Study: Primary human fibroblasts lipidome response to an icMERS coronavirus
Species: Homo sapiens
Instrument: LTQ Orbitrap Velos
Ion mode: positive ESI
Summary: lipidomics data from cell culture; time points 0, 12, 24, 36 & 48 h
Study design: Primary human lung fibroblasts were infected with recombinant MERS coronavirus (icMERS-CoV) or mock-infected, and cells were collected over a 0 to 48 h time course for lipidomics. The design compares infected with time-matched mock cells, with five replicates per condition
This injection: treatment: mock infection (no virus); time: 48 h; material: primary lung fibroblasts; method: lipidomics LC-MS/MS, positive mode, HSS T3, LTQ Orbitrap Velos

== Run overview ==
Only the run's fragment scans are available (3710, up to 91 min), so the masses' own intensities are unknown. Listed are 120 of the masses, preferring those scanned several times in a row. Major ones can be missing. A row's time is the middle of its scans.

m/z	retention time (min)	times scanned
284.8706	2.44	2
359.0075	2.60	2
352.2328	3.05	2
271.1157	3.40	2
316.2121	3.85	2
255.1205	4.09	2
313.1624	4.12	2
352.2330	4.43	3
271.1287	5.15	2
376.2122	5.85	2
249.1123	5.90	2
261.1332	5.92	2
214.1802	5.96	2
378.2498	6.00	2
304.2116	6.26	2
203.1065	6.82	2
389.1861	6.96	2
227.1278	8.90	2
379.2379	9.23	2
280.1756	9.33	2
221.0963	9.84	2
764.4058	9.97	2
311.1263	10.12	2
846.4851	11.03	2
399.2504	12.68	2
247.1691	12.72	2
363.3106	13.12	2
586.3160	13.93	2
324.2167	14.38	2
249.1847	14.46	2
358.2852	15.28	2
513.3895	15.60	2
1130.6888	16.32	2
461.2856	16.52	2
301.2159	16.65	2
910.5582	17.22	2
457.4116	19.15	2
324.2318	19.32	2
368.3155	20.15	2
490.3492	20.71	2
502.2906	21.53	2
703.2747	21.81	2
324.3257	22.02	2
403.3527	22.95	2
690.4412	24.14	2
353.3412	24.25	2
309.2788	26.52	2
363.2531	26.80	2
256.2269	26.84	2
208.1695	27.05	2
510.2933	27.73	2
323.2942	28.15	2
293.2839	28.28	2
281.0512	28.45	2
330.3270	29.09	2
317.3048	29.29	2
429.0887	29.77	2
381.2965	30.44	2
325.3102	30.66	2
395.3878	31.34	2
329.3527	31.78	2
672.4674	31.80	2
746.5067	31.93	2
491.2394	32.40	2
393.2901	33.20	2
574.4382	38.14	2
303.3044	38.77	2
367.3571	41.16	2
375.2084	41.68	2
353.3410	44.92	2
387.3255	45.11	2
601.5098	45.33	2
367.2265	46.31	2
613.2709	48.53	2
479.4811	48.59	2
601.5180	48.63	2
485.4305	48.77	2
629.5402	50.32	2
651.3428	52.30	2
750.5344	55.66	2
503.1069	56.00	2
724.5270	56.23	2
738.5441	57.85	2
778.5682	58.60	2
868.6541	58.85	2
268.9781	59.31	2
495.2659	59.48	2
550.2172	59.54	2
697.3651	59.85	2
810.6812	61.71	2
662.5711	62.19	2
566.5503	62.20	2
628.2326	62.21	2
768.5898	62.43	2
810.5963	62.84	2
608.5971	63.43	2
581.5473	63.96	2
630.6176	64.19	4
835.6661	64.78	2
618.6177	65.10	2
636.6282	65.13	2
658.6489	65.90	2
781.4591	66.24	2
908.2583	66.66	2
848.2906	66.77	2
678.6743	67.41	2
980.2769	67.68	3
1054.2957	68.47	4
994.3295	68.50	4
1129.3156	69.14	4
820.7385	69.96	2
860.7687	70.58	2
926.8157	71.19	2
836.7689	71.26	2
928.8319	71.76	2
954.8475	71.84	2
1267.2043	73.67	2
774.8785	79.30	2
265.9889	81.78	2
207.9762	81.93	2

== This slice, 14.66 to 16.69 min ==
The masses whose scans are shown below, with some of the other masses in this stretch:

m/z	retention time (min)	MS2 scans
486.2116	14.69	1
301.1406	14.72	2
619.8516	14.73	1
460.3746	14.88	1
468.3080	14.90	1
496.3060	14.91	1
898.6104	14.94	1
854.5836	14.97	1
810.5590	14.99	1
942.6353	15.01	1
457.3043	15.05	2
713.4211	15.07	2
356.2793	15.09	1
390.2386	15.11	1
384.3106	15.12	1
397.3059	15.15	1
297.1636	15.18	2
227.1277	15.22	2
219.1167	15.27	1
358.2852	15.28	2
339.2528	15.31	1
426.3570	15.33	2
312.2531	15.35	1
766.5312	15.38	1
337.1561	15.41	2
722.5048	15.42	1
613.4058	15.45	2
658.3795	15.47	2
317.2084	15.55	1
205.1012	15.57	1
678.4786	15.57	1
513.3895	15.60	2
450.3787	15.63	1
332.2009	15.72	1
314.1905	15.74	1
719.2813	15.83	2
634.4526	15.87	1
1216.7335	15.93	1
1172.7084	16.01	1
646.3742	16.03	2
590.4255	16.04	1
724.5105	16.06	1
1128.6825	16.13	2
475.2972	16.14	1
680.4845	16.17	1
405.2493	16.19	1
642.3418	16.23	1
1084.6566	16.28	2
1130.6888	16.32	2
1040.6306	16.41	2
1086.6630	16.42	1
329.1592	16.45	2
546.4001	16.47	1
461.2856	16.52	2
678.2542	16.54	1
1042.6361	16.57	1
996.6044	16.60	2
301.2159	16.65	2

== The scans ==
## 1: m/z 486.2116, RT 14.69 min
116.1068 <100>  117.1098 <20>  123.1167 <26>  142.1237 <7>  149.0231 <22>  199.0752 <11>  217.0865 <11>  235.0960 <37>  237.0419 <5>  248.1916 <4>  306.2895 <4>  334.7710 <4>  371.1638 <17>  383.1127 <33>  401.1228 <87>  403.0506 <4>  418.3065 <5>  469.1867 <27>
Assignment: Best ion formula, uncertain: C26H32NO8+.
Annotated peaks: m/z 469.1867 C26H29O8+ loss of NH3; m/z 401.1228 C21H21O8+ loss of C5H11N; m/z 383.1127 C21H19O7+; m/z 371.1638 C25H23O3+; m/z 235.0960 C13H15O4+; m/z 217.0865 C13H13O3+; m/z 199.0752 C13H11O2+; m/z 149.0231 C8H5O3+; m/z 123.1167 C9H15+

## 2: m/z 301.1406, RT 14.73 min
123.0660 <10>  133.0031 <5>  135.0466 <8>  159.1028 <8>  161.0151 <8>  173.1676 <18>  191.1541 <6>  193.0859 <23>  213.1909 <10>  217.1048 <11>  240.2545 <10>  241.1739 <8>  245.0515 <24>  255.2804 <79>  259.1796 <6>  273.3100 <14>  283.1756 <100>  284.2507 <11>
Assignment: Composition C16H22NaO4+; not identified further. This ion alone may not settle the call. Much of the strong signal is not assigned to this ion.

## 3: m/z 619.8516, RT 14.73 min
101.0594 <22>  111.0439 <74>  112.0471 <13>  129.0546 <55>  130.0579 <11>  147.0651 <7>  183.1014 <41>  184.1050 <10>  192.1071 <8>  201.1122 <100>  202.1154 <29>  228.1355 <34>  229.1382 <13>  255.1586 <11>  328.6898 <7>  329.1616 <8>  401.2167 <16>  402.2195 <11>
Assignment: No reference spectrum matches. No formula scored well. Fragments with one fitting formula: 129.0546 C6H9O3+, 111.0439 C6H7O2+, 101.0594 C5H9O2+.

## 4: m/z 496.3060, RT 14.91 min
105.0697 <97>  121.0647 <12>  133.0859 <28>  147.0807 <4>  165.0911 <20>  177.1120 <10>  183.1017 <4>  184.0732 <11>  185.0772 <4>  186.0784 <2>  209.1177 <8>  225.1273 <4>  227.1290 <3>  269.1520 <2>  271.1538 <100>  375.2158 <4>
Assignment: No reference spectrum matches. Tentative formulas, best first: C30H42NO5+, score 0.80. Assuming C30H42NO5+: fragments: 271.1538 C14H23O5+, 225.1273 C16H17O+, 209.1177 C12H17O3+, 183.1017 C10H15O3+, 165.0911 C10H13O2+, 121.0647 C8H9O+, 105.0697 C8H9+.

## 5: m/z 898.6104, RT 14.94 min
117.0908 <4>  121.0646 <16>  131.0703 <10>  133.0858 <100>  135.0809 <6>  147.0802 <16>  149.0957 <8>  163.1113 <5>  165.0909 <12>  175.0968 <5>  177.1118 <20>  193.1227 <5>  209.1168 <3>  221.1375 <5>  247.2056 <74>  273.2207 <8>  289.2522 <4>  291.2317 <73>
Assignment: Tentatively CCCCCCCCCc1ccc(OCCOCCOCCOCCOCCOCCOCCOCCOCCOCCOCCOCCOCCOCCOCCO)cc1 or a related isomer (C45H84O16, [M+NH4]+).
Annotated peaks: m/z 291.2317 C19H31O2+; m/z 289.2522 C20H33O+; m/z 273.2207 C19H29O+; m/z 247.2056 C17H27O+; m/z 221.1375 C10H21O5+; m/z 193.1227 C12H17O2+; m/z 177.1118 C8H17O4+; m/z 175.0968 C8H15O4+; m/z 165.0909 C10H13O2+; m/z 163.1113 C11H15O+; m/z 149.0957 C10H13O+; m/z 147.0802 C10H11O+; m/z 135.0809 C9H11O+; m/z 133.0858 C6H13O3+; m/z 131.0703 C6H11O3+; m/z 121.0646 C8H9O+; m/z 117.0908 C6H13O2+
Candidates for C45H84O16 [M+NH4]+, with the chance of each: CCCCCCCCCc1ccc(OCCOCCOCCOCCOCCOCCOCCOCCOCCOCCOCCOCCOCCOCCOCCO)cc1: 0.25; CCCCCC(C)(CC)c1ccc(OCCOCCOCCOCCOCCOCCOCCOCCOCCOCCOCCOCCOCCOCCOCCO)cc1: 0.04; something else: 0.71

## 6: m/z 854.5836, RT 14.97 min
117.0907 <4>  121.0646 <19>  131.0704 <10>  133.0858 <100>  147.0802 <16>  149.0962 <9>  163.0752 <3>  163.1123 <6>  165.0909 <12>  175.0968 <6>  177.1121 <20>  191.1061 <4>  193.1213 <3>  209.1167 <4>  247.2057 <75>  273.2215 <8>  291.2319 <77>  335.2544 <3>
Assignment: Tentatively CCCCCCCCCc1ccc(OCCOCCOCCOCCOCCOCCOCCOCCOCCOCCOCCOCCOCCOCCO)cc1 or a related isomer (C43H80O15, [M+NH4]+). Likely class: Phenol ethers.
Annotated peaks: m/z 291.2319 C19H31O2+; m/z 273.2215 C19H29O+; m/z 247.2057 C17H27O+; m/z 209.1167 C12H17O3+; m/z 177.1121 C8H17O4+; m/z 175.0968 C8H15O4+; m/z 165.0909 C10H13O2+; m/z 163.1123 C11H15O+; m/z 149.0962 C10H13O+; m/z 147.0802 C10H11O+; m/z 133.0858 C6H13O3+; m/z 131.0704 C6H11O3+; m/z 121.0646 C8H9O+
Candidates for C43H80O15 [M+NH4]+, with the chance of each: CCCCCCCCCc1ccc(OCCOCCOCCOCCOCCOCCOCCOCCOCCOCCOCCOCCOCCOCCO)cc1: 0.23; CCC(C)CCC(CC)c1ccc(OCCOCCOCCOCCOCCOCCOCCOCCOCCOCCOCCOCCOCCOCCO)cc1: 0.04; CCCCCCC(C)(C)c1ccc(OCCOCCOCCOCCOCCOCCOCCOCCOCCOCCOCCOCCOCCOCCO)cc1: 0.03; something else: 0.70

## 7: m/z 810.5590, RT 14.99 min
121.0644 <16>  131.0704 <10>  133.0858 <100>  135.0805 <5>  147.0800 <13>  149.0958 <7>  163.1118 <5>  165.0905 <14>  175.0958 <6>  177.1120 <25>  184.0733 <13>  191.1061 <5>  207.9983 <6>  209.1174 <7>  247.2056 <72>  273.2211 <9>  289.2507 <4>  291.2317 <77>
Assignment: Tentatively CCCCCCCCCc1ccc(OCCOCCOCCOCCOCCOCCOCCOCCOCCOCCOCCOCCOCCO)cc1 or a related isomer (C41H76O14, [M+NH4]+). Likely class: Phenol ethers.
Annotated peaks: m/z 291.2317 C19H31O2+; m/z 273.2211 C19H29O+; m/z 247.2056 C17H27O+; m/z 209.1174 C12H17O3+; m/z 191.1061 C12H15O2+; m/z 177.1120 C8H17O4+; m/z 175.0958 C8H15O4+; m/z 165.0905 C10H13O2+; m/z 163.1118 C11H15O+; m/z 149.0958 C10H13O+; m/z 147.0800 C10H11O+; m/z 135.0805 C9H11O+; m/z 133.0858 C6H13O3+; m/z 131.0704 C6H11O3+; m/z 121.0644 C8H9O+
Candidates for C41H76O14 [M+NH4]+, with the chance of each: CCCCCCCCCc1ccc(OCCOCCOCCOCCOCCOCCOCCOCCOCCOCCOCCOCCOCCO)cc1: 0.38; CCC(C)CCC(CC)c1ccc(OCCOCCOCCOCCOCCOCCOCCOCCOCCOCCOCCOCCOCCO)cc1: 0.06; CCCCCCC(C)(C)c1ccc(OCCOCCOCCOCCOCCOCCOCCOCCOCCOCCOCCOCCOCCO)cc1: 0.05; CCCCCC(C)(CC)c1ccc(OCCOCCOCCOCCOCCOCCOCCOCCOCCOCCOCCOCCOCCO)cc1: 0.04; something else: 0.47

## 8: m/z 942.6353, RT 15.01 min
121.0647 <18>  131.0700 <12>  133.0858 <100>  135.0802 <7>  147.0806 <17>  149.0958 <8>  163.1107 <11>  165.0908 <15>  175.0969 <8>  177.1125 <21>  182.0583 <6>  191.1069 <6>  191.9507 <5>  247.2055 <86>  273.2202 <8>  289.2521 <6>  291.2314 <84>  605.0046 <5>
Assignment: Tentatively CCCCCCCCCc1ccc(OCCOCCOCCOCCOCCOCCOCCOCCOCCOCCOCCOCCOCCOCCOCCOCCO)cc1 or a related isomer (C47H88O17, [M+NH4]+).
Annotated peaks: m/z 291.2314 C19H31O2+; m/z 289.2521 C20H33O+; m/z 273.2202 C19H29O+; m/z 247.2055 C17H27O+; m/z 191.1069 C12H15O2+; m/z 177.1125 C8H17O4+; m/z 175.0969 C8H15O4+; m/z 165.0908 C10H13O2+; m/z 163.1107 C11H15O+; m/z 149.0958 C10H13O+; m/z 147.0806 C10H11O+; m/z 135.0802 C9H11O+; m/z 133.0858 C6H13O3+; m/z 131.0700 C6H11O3+; m/z 121.0647 C8H9O+
Candidates for C47H88O17 [M+NH4]+, with the chance of each: CCCCCCCCCc1ccc(OCCOCCOCCOCCOCCOCCOCCOCCOCCOCCOCCOCCOCCOCCOCCOCCO)cc1: 0.19; CCCCCC(C)(CC)c1ccc(OCCOCCOCCOCCOCCOCCOCCOCCOCCOCCOCCOCCOCCOCCOCCOCCO)cc1: 0.05; CCCCCCC(C)(C)c1ccc(OCCOCCOCCOCCOCCOCCOCCOCCOCCOCCOCCOCCOCCOCCOCCOCCO)cc1: 0.04; CCCC(C)(CC(C)C)c1ccc(OCCOCCOCCOCCOCCOCCOCCOCCOCCOCCOCCOCCOCCOCCOCCOCCO)cc1: 0.03; something else: 0.69

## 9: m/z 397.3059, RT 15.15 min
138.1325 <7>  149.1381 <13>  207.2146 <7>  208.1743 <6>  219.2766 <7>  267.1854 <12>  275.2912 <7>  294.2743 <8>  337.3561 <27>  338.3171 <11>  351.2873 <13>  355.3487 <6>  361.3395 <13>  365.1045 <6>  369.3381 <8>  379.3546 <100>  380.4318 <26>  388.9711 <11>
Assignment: Best ion formula, uncertain: C22H41N2O4+. This scan alone may not settle the call. Much of the strong signal is not assigned to this ion.

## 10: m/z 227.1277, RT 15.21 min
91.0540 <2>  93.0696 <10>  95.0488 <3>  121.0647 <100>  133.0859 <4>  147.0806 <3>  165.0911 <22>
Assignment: Composition C12H19O4+; not identified further.
Annotated peaks: m/z 165.0911 C10H13O2+ loss of C2H6O2; m/z 121.0647 C8H9O+; m/z 93.0696 C7H9+

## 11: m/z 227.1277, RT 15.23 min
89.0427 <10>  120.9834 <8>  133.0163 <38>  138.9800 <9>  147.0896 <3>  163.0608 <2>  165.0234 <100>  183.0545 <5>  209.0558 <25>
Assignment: Composition C12H19O4+; not identified further. This scan alone may not settle the call. Much of the strong signal is not assigned to this ion.

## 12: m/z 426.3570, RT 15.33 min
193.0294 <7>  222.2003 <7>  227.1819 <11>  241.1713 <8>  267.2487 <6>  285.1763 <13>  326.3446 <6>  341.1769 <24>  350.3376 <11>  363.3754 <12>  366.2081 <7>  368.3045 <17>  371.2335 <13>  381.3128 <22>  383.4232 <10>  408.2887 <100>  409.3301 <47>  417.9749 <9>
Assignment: Best ion formula, uncertain: C25H48NO4+. Much of the strong signal is not assigned to this ion.

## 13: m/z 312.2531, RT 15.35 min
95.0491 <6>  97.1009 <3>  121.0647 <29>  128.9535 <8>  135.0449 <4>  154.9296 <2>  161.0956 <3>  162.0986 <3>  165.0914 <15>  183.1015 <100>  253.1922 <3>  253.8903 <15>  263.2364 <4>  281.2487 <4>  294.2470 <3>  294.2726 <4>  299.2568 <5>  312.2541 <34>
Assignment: Best ion formula, uncertain: C18H34NO3+.
Annotated peaks: m/z 312.2541 C18H34NO3+ precursor; m/z 183.1015 C10H15O3+; m/z 165.0914 C10H13O2+; m/z 121.0647 C8H9O+; m/z 95.0491 C6H7O+
Candidates for C18H30O3 [M+NH4]+, with the chance of each: NP-40, CC(C)(C)CC(C)(C)c1ccc(OCCOCCO)cc1: 0.36; something else: 0.64

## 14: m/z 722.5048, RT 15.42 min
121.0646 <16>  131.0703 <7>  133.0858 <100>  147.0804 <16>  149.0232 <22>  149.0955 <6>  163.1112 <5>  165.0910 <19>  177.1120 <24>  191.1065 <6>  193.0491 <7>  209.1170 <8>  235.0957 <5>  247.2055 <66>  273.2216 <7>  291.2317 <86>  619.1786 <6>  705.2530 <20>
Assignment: Tentatively CCCCCCCCCc1ccc(OCCOCCOCCOCCOCCOCCOCCOCCOCCOCCOCCO)cc1 or a related isomer (C37H68O12, [M+NH4]+). Likely class: Phenol ethers.
Annotated peaks: m/z 291.2317 C19H31O2+; m/z 273.2216 C19H29O+; m/z 247.2055 C17H27O+; m/z 235.0957 C13H15O4+; m/z 209.1170 C12H17O3+; m/z 193.0491 C10H9O4+; m/z 191.1065 C12H15O2+; m/z 177.1120 C8H17O4+; m/z 165.0910 C10H13O2+; m/z 163.1112 C11H15O+; m/z 149.0955 C10H13O+; m/z 149.0232 C8H5O3+; m/z 147.0804 C10H11O+; m/z 133.0858 C6H13O3+; m/z 131.0703 C6H11O3+; m/z 121.0646 C8H9O+
Candidates for C37H68O12 [M+NH4]+, with the chance of each: CCCCCCCCCc1ccc(OCCOCCOCCOCCOCCOCCOCCOCCOCCOCCOCCO)cc1: 0.39; CCCCCCC(C)(C)c1ccc(OCCOCCOCCOCCOCCOCCOCCOCCOCCOCCOCCO)cc1: 0.05; CCC(C)CCC(CC)c1ccc(OCCOCCOCCOCCOCCOCCOCCOCCOCCOCCOCCO)cc1: 0.05; CCCCCC(C)(CC)c1ccc(OCCOCCOCCOCCOCCOCCOCCOCCOCCOCCOCCO)cc1: 0.04; something else: 0.47

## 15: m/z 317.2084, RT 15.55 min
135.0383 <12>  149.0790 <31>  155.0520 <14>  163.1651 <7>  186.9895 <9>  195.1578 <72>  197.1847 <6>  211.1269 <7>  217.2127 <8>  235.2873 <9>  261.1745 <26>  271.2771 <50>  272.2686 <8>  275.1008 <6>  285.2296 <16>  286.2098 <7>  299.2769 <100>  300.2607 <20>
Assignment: Best ion formula, uncertain: C18H30NaO3+. This ion alone may not settle the call.

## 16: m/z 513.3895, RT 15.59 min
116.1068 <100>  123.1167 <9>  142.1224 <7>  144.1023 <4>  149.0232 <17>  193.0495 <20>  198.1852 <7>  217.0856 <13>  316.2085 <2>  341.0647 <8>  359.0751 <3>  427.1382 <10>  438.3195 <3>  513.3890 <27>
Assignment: Ion C28H53N2O6+, likely [M+H]+ of C28H52N2O6; structure open.
Annotated peaks: m/z 513.3890 C28H53N2O6+ precursor; m/z 217.0856 C13H13O3+; m/z 198.1852 C12H24NO+; m/z 193.0495 C10H9O4+; m/z 149.0232 C8H5O3+; m/z 142.1224 C8H16NO+; m/z 123.1167 C9H15+; m/z 116.1068 C6H14NO+
Candidates for C28H52N2O6 [M+H]+, with the chance of each: CCCON1C(C)(C)CC(OC(=O)CCC(=O)OC2CC(C)(C)N(OCCC)C(C)(C)C2)CC1(C)C: 0.12; CC(C)ON1C(C)(C)CC(OC(=O)CCC(=O)OC2CC(C)(C)N(OC(C)C)C(C)(C)C2)CC1(C)C: 0.11; COCCN1C(C)(C)CC(OC(=O)CCC(=O)OC2CC(C)(C)N(CCOC)C(C)(C)C2)CC1(C)C (in silico): 0.07; something else: 0.70

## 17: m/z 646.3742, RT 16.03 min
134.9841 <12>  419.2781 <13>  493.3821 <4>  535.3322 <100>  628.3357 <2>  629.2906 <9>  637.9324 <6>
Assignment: Composition C39H52NO7+; not identified further. This scan alone may not settle the call.

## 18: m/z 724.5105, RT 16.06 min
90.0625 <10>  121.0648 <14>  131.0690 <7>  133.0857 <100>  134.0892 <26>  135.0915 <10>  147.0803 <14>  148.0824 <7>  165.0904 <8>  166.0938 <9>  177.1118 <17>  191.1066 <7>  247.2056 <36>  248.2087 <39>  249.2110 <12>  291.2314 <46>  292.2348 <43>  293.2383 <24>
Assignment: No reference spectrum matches. No formula scored well. Fragments with one fitting formula: 133.0857 C6H13O3+, 121.0648 C8H9O+.

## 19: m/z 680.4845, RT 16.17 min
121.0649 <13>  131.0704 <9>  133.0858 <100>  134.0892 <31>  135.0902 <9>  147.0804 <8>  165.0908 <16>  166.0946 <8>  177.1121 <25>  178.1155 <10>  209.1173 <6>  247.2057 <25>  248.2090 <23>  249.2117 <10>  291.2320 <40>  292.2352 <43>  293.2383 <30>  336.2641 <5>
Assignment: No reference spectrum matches. No formula scored well. Fragments with one fitting formula: 133.0858 C6H13O3+, 131.0704 C6H11O3+, 121.0649 C8H9O+.

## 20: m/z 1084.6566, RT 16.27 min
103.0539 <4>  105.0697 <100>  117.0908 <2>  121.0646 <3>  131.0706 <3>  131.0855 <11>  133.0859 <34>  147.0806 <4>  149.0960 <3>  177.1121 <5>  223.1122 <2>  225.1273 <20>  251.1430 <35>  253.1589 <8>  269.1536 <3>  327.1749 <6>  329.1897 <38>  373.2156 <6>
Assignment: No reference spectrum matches. No formula scored well. Fragments with one fitting formula: 133.0859 C6H13O3+, 131.0855 C10H11+, 105.0697 C8H9+.

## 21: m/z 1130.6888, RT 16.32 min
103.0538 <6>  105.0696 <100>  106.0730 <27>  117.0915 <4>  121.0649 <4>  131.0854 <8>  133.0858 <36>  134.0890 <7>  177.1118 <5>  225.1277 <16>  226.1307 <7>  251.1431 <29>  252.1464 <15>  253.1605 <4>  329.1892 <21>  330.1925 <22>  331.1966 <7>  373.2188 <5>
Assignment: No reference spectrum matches. No formula scored well. Fragments with one fitting formula: 133.0858 C6H13O3+, 131.0854 C10H11+, 105.0696 C8H9+, 103.0538 C8H7+.

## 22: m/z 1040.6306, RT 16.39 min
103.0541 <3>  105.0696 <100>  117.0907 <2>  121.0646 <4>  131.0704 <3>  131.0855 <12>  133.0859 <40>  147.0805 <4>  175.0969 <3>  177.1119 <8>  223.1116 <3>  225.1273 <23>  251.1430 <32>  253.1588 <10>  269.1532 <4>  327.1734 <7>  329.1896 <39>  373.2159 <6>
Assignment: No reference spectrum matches. No formula scored well. Fragments with one fitting formula: 133.0859 C6H13O3+, 131.0855 C10H11+, 105.0696 C8H9+.

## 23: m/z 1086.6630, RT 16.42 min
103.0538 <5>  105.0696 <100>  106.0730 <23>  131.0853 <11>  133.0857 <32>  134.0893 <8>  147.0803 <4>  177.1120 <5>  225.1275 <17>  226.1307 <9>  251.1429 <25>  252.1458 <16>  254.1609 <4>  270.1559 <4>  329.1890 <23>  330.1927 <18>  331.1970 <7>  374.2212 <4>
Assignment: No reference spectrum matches. No formula scored well. Fragments with one fitting formula: 133.0857 C6H13O3+, 131.0853 C10H11+, 105.0696 C8H9+.

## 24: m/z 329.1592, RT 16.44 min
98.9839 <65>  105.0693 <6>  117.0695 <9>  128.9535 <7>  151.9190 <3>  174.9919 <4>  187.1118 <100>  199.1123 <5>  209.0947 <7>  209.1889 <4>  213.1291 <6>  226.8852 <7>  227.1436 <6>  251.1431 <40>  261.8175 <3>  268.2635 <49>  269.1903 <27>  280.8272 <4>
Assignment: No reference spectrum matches. No formula scored well. Fragments with one fitting formula: 117.0695 C9H9+, 105.0693 C8H9+.

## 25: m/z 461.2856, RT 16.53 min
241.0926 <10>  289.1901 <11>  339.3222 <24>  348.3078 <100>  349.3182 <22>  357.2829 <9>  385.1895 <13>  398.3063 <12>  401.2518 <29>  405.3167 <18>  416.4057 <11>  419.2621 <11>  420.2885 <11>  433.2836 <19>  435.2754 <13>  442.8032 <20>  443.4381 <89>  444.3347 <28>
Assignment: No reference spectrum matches. No formula scored well.

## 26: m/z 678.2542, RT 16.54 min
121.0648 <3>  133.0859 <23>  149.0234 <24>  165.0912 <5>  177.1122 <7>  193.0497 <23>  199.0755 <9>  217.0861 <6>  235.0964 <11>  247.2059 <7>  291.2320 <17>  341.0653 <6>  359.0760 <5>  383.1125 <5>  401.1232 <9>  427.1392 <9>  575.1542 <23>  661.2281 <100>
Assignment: Ion C36H40NO12+, likely [M+NH4]+ of C36H36O12; structure open.
Annotated peaks: m/z 661.2281 C36H37O12+ loss of NH3; m/z 575.1542 C31H27O11+; m/z 427.1392 C23H23O8+; m/z 401.1232 C21H21O8+; m/z 383.1125 C21H19O7+; m/z 359.0760 C18H15O8+; m/z 341.0653 C18H13O7+; m/z 291.2320 C19H31O2+; m/z 247.2059 C17H27O+; m/z 235.0964 C13H15O4+; m/z 217.0861 C13H13O3+; m/z 199.0755 C13H11O2+; m/z 193.0497 C10H9O4+; m/z 177.1122 C8H17O4+; m/z 165.0912 C10H13O2+; m/z 149.0234 C8H5O3+; m/z 133.0859 C6H13O3+
Candidates for C36H36O12 [M+NH4]+, with the chance of each: CC1(C)COC(=O)c2ccc(cc2)C(=O)OCCOC(=O)c2ccc(cc2)C(=O)OCC(C)(C)COC(=O)c2ccc(cc2)C(=O)OC1 (in silico): 0.06; CC1(C)COC(=O)c2cccc(c2)C(=O)OCCOC(=O)c2cccc(c2)C(=O)OCC(C)(C)COC(=O)c2cccc(c2)C(=O)OC1 (in silico): 0.05; something else: 0.89

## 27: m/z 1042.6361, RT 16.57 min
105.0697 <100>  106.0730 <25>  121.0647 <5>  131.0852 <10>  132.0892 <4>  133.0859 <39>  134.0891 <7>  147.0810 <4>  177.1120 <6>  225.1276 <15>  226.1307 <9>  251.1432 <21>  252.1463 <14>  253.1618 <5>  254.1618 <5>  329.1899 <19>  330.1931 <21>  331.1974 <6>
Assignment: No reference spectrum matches. No formula scored well. Fragments with one fitting formula: 133.0859 C6H13O3+, 131.0852 C10H11+, 105.0697 C8H9+.

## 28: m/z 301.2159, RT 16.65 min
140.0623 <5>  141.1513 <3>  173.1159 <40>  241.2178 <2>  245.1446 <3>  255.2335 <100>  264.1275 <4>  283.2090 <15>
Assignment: Best ion formula, uncertain: C20H29O2+. This scan alone may not settle the call. Much of the strong signal is not assigned to this ion.

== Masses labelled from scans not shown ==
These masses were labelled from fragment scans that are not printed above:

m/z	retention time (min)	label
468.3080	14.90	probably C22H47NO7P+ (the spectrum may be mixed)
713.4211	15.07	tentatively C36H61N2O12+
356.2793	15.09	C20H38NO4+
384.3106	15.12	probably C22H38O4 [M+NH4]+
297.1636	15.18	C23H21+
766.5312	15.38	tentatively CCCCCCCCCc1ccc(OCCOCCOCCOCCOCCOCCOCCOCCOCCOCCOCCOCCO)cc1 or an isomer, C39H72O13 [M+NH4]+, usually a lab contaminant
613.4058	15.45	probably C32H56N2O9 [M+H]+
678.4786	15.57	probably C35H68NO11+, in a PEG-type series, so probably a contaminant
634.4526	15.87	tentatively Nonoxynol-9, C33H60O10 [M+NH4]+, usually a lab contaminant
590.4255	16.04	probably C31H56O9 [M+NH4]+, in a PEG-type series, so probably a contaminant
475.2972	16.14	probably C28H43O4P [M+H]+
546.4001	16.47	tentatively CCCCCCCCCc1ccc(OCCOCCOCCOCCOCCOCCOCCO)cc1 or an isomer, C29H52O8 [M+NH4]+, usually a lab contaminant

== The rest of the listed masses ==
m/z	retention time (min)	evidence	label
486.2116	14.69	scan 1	tentatively C26H32NO8+
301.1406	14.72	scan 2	probably C16H22NaO4+ (the spectrum may be mixed)
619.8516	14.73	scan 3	not assigned
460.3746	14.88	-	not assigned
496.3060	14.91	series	probably an ethoxylated polymer, one of a series 44.026 Da apart in neutral mass
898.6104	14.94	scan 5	tentatively CCCCCCCCCc1ccc(OCCOCCOCCOCCOCCOCCOCCOCCOCCOCCOCCOCCOCCOCCOCCO)cc1 or an isomer, C45H84O16 [M+NH4]+, usually a lab contaminant
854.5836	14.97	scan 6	tentatively CCCCCCCCCc1ccc(OCCOCCOCCOCCOCCOCCOCCOCCOCCOCCOCCOCCOCCOCCO)cc1 or an isomer, C43H80O15 [M+NH4]+, usually a lab contaminant
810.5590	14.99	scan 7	tentatively CCCCCCCCCc1ccc(OCCOCCOCCOCCOCCOCCOCCOCCOCCOCCOCCOCCOCCO)cc1 or an isomer, C41H76O14 [M+NH4]+, usually a lab contaminant
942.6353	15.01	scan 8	tentatively CCCCCCCCCc1ccc(OCCOCCOCCOCCOCCOCCOCCOCCOCCOCCOCCOCCOCCOCCOCCOCCO)cc1 or an isomer, C47H88O17 [M+NH4]+, usually a lab contaminant
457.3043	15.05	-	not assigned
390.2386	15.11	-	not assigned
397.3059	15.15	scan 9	tentatively C22H41N2O4+ (the spectrum may be mixed)
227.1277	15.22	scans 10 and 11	C12H19O4+
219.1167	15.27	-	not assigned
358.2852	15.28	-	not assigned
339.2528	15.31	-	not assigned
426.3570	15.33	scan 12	tentatively C25H48NO4+ (the spectrum may be mixed)
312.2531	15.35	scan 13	tentatively C18H34NO3+
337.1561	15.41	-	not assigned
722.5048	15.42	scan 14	tentatively CCCCCCCCCc1ccc(OCCOCCOCCOCCOCCOCCOCCOCCOCCOCCOCCO)cc1 or an isomer, C37H68O12 [M+NH4]+, usually a lab contaminant
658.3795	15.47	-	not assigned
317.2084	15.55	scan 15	tentatively C18H30NaO3+
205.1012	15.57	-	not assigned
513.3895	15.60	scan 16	probably C28H52N2O6 [M+H]+
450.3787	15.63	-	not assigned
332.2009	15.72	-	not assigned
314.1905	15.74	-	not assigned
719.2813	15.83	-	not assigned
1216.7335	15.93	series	probably an ethoxylated polymer, one of a series 44.026 Da apart in neutral mass
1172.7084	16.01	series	probably an ethoxylated polymer, one of a series 44.026 Da apart in neutral mass
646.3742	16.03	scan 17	probably C39H52NO7+
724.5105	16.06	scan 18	not assigned
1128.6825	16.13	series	probably an ethoxylated polymer, one of a series 44.026 Da apart in neutral mass
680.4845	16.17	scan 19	not assigned
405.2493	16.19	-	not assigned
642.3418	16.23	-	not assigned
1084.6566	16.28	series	probably an ethoxylated polymer, one of a series 44.026 Da apart in neutral mass
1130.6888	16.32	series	probably an ethoxylated polymer, one of a series 44.026 Da apart in neutral mass
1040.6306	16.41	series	probably an ethoxylated polymer, one of a series 44.026 Da apart in neutral mass
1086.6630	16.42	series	probably an ethoxylated polymer, one of a series 44.026 Da apart in neutral mass
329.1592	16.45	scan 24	not assigned
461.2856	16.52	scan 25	not assigned
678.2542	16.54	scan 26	probably C36H36O12 [M+NH4]+
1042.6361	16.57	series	probably an ethoxylated polymer, one of a series 44.026 Da apart in neutral mass
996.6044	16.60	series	probably an ethoxylated polymer, one of a series 44.026 Da apart in neutral mass
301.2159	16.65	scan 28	tentatively C20H29O2+ (the spectrum may be mixed)